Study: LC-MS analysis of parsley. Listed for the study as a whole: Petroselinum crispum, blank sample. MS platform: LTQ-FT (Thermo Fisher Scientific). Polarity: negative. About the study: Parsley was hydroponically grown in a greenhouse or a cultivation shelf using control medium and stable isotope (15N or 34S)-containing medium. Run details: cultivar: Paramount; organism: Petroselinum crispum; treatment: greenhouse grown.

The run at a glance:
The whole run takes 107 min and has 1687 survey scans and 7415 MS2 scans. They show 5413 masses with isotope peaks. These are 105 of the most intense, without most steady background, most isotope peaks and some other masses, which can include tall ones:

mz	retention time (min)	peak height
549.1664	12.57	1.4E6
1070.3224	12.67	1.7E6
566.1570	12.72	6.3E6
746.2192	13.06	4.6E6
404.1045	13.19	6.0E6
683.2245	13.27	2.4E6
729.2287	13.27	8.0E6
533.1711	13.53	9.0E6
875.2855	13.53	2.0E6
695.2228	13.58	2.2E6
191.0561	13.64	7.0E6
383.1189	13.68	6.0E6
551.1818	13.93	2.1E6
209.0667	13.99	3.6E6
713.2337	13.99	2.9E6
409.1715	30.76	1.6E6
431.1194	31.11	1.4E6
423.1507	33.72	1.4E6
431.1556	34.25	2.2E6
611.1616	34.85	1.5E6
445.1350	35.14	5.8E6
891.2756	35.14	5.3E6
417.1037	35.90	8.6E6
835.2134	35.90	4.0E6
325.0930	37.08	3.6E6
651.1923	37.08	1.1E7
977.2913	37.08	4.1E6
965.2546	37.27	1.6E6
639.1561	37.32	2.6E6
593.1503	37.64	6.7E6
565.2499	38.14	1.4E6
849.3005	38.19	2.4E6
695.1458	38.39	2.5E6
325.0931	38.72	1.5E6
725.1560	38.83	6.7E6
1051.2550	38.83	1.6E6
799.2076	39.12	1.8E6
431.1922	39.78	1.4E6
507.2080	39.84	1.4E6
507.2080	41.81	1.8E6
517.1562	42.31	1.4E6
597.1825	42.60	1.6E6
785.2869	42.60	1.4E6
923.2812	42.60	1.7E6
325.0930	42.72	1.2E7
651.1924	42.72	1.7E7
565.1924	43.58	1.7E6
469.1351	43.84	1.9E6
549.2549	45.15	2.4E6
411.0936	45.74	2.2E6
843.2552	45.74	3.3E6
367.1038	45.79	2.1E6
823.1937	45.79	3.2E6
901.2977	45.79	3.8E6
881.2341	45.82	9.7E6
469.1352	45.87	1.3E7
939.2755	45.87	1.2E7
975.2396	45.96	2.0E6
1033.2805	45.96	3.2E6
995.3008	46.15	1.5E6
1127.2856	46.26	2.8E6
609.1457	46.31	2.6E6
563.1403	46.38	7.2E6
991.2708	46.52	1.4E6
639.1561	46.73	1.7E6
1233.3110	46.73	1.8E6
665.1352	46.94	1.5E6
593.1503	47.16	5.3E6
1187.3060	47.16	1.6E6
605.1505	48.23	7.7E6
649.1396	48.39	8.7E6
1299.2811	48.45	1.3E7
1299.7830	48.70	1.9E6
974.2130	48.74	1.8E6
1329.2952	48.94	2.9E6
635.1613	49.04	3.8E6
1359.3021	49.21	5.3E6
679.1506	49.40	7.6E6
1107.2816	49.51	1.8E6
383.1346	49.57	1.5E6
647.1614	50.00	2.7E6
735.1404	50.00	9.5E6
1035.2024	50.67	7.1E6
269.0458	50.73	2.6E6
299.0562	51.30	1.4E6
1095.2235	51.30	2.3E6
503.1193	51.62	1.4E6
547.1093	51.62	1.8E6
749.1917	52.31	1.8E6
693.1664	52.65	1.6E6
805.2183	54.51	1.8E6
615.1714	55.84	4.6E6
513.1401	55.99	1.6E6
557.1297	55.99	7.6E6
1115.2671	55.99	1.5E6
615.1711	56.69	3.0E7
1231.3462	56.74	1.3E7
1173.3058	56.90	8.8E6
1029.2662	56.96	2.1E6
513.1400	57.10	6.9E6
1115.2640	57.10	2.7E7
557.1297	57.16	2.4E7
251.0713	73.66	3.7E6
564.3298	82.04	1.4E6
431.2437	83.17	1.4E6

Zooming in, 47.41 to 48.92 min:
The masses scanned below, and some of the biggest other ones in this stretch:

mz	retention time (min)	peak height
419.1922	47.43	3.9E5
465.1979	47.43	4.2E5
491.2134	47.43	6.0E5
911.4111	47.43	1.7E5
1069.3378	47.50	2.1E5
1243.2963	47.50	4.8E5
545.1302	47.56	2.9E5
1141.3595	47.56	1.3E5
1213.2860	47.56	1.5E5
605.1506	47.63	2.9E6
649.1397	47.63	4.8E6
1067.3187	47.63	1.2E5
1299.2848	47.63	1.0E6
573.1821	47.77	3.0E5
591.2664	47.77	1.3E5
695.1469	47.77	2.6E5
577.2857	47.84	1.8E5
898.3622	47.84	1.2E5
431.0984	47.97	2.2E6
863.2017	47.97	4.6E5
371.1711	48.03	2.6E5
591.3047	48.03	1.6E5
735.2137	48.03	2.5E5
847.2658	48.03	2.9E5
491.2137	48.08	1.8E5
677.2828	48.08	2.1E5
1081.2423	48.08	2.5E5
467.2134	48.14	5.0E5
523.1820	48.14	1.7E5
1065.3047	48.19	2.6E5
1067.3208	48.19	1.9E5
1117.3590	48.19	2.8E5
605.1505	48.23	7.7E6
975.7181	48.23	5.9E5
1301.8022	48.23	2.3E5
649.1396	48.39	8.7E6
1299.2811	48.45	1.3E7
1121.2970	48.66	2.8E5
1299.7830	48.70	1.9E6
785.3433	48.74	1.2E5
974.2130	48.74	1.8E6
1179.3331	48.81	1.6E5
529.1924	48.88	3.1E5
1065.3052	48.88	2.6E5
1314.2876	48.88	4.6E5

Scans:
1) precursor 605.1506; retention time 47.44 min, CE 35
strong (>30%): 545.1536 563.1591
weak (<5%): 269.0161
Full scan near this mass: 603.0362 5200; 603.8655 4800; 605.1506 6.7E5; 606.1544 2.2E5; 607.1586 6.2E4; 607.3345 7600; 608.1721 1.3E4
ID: Ion formula probably C28H29O15-.

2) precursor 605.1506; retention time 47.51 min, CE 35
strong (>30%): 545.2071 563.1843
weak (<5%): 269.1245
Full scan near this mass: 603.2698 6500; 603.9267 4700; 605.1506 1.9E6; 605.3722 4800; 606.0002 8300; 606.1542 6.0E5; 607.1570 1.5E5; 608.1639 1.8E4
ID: Ion formula probably C28H29O15-. This scan alone may not settle the call. Some main peaks are unassigned, so the spectrum may be mixed.

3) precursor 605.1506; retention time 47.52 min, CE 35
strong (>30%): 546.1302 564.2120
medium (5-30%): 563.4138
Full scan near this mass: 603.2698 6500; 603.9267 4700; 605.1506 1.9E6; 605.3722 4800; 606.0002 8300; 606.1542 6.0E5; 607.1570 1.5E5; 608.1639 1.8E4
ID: Ion formula probably C28H29O15-. This scan alone may not settle the call. Some main peaks are unassigned, so the spectrum may be mixed.

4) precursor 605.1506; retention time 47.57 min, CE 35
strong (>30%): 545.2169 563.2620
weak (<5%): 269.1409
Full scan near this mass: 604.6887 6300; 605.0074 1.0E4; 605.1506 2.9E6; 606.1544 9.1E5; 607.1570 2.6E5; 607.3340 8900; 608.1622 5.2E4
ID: Ion formula probably C28H29O15-. This scan alone may not settle the call. Some main peaks are unassigned, so the spectrum may be mixed.

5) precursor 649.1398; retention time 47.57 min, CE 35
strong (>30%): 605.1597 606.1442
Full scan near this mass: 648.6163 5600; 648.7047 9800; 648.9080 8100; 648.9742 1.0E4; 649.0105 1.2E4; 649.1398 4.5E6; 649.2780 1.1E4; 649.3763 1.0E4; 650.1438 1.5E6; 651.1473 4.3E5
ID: Ion formula probably C29H29O17-. Another ion of the same compound would help confirm this. Some main peaks are unassigned, so the spectrum may be mixed.

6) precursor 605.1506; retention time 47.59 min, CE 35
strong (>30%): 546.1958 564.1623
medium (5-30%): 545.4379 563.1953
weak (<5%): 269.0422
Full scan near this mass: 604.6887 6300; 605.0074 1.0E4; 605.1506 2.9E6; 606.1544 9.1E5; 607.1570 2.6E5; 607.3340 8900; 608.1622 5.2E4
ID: Ion formula probably C28H29O15-. This scan alone may not settle the call. Some main peaks are unassigned, so the spectrum may be mixed.

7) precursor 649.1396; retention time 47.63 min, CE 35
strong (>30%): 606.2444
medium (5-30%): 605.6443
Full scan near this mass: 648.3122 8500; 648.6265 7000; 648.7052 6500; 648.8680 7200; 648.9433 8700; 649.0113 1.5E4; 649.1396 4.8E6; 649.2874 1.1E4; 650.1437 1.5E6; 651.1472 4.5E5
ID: Ion formula probably C29H29O17-. Another ion of the same compound would help confirm this. Some main peaks are unassigned, so the spectrum may be mixed.

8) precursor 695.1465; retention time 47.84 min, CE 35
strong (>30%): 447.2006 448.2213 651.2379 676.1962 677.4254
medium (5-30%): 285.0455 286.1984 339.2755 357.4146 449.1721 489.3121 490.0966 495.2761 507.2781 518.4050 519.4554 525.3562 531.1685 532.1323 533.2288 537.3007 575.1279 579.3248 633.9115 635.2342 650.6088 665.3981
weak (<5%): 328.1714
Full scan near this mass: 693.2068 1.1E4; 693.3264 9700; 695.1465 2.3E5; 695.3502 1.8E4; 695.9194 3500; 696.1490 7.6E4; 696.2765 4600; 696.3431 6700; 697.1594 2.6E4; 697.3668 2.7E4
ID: Ion formula probably C30H31O19-. Some main peaks are unassigned, so the spectrum may be mixed.

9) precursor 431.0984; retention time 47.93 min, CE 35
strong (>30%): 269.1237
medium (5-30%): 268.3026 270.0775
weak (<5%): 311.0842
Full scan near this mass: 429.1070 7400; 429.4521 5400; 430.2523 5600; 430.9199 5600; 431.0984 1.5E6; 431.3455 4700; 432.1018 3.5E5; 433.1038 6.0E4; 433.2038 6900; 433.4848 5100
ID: Composition C21H19O10-; not identified further. This scan alone may not settle the call. Some main peaks are unassigned, so the spectrum may be mixed.

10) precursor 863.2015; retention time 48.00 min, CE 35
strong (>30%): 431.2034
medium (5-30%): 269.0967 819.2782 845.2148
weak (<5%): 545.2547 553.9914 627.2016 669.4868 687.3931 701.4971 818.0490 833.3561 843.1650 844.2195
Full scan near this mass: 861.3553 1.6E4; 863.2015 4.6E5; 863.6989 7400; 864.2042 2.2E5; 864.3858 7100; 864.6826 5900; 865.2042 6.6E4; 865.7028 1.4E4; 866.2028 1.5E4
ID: Ion formula probably C42H39O20-. This scan alone may not settle the call. Confidence 0.79.
Peak assignments:
  269.0967: C20H13O-
  431.2034: C31H27O2-

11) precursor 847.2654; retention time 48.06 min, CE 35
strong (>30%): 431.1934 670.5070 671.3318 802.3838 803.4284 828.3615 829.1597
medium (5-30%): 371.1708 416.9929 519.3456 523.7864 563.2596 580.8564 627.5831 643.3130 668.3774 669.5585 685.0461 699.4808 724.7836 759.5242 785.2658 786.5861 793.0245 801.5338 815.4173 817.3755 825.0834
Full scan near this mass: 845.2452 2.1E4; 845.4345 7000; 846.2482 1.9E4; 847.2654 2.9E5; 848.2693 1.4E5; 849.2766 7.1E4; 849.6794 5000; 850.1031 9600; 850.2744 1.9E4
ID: Ion formula probably C40H47O20-. Some main peaks are unassigned, so the spectrum may be mixed.

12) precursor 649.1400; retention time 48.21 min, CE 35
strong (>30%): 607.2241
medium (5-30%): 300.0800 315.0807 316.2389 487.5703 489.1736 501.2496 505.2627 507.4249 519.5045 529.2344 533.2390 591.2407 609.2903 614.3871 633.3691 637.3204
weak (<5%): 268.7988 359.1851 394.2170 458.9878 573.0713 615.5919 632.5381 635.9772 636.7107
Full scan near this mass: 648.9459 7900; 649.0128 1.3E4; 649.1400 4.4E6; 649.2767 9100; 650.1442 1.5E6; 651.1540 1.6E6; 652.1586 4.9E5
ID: Ion formula probably C29H29O17-. Some main peaks are unassigned, so the spectrum may be mixed.

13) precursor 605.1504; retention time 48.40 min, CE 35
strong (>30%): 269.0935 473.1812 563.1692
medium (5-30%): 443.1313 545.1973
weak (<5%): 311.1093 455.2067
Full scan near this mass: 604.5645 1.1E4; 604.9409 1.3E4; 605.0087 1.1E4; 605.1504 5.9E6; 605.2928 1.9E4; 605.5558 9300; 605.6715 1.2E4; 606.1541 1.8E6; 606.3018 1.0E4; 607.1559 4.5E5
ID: Ion formula probably C28H29O15-. This scan alone may not settle the call. Some main peaks are unassigned, so the spectrum may be mixed.

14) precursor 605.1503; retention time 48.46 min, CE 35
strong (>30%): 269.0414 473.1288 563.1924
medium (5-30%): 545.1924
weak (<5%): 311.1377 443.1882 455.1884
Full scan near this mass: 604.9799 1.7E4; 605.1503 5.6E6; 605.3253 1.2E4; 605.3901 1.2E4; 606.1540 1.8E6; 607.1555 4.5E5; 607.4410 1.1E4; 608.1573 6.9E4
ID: Ion formula probably C28H29O15-. This scan alone may not settle the call.

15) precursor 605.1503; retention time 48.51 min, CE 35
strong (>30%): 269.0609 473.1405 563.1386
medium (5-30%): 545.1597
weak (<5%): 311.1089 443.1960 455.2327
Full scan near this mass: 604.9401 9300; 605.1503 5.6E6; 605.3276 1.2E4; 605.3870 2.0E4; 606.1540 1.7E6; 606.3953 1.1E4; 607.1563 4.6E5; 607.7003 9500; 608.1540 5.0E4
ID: Composition C28H29O15-; not identified further. This scan alone may not settle the call. Confidence 0.92.
Peak assignments:
  311.1089: C22H15O2-
  563.1386: C26H27O14- (C2H2O lost)
Ranked candidates for C28H32O16 [M-H-H2O]-:
  isorhamnetin-3-O-rutinoside, COc1cc(-c2oc3cc(O)cc(O)c3c(=O)c2OC2OC(COC3OC(C)C(O)C(O)C3O)C(O)C(O)C2O)ccc1O 0.10
  other 0.90

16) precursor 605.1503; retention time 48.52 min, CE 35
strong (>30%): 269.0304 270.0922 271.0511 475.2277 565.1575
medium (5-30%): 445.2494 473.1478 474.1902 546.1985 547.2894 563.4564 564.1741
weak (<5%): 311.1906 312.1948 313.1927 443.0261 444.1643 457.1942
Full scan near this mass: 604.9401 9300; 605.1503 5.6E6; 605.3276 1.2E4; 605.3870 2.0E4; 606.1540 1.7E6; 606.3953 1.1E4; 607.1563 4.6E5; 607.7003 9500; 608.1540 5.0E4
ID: Ion formula probably C28H29O15-. This scan alone may not settle the call.

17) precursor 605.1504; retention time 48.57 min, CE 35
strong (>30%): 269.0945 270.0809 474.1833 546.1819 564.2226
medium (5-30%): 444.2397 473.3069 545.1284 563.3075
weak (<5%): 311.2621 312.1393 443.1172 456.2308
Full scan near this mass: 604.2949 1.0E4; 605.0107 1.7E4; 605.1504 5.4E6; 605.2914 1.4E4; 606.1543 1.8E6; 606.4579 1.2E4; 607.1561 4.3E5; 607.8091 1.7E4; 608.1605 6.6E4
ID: Composition C28H29O15-; not identified further. This scan alone may not settle the call. Some main peaks are unassigned, so the spectrum may be mixed.

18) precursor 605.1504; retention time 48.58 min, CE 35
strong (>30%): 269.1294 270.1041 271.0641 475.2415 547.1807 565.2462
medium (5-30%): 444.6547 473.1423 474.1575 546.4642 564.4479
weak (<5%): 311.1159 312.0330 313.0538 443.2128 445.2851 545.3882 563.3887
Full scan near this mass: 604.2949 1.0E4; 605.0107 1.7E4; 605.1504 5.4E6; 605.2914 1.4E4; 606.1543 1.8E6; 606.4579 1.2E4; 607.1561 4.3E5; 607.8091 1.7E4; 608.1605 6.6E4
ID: Composition C28H29O15-; not identified further. This scan alone may not settle the call. Some main peaks are unassigned, so the spectrum may be mixed.

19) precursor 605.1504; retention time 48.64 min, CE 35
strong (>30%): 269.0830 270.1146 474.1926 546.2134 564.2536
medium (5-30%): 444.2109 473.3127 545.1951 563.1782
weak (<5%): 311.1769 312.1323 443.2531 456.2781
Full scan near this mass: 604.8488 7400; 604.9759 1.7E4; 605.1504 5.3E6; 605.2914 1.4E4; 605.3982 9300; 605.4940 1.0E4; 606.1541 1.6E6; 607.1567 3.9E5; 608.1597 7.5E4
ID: Composition C28H29O15-; not identified further. This scan alone may not settle the call. Some main peaks are unassigned, so the spectrum may be mixed.

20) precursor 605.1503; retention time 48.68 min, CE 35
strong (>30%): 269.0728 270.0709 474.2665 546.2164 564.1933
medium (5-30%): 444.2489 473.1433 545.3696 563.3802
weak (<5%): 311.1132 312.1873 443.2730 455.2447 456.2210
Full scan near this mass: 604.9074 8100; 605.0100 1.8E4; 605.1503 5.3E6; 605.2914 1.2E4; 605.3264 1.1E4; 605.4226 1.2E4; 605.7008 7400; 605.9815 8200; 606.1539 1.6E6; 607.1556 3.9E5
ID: Ion formula probably C28H29O15-. This scan alone may not settle the call. Some main peaks are unassigned, so the spectrum may be mixed.

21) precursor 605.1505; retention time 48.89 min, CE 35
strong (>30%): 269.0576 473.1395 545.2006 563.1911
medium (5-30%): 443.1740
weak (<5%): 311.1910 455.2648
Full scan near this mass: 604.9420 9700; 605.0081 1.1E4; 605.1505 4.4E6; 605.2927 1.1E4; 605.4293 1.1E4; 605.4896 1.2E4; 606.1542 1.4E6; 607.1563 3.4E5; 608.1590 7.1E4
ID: Ion formula probably C28H29O15-. This scan alone may not settle the call. Some main peaks are unassigned, so the spectrum may be mixed.

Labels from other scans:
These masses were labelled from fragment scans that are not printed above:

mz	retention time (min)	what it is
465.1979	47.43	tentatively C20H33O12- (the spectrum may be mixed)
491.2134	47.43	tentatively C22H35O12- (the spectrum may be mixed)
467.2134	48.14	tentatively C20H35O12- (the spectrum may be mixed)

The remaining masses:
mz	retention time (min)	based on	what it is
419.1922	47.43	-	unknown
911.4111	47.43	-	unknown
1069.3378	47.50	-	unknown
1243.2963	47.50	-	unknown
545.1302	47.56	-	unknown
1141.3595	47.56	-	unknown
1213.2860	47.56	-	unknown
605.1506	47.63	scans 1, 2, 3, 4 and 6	tentatively C28H29O15-
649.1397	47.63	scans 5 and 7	tentatively C29H29O17- (the spectrum may be mixed)
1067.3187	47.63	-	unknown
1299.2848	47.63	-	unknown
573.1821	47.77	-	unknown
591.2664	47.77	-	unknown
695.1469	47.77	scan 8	tentatively C30H31O19- (the spectrum may be mixed)
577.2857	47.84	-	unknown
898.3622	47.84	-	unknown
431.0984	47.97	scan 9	probably C21H19O10- (the spectrum may be mixed)
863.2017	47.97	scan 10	tentatively C42H39O20-
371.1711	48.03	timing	probably an in-source fragment of the molecule that gives 847.2658 (tentatively C40H47O20-)
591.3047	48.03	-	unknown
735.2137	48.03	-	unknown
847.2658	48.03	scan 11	tentatively C40H47O20- (the spectrum may be mixed)
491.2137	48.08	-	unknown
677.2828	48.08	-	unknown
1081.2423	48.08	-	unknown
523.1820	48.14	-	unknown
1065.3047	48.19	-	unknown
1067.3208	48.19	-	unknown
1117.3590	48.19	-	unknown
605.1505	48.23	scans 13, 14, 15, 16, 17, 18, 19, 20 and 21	tentatively C28H29O15- (the spectrum may be mixed)
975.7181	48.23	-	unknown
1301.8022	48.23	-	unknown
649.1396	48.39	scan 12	tentatively C29H29O17- (the spectrum may be mixed)
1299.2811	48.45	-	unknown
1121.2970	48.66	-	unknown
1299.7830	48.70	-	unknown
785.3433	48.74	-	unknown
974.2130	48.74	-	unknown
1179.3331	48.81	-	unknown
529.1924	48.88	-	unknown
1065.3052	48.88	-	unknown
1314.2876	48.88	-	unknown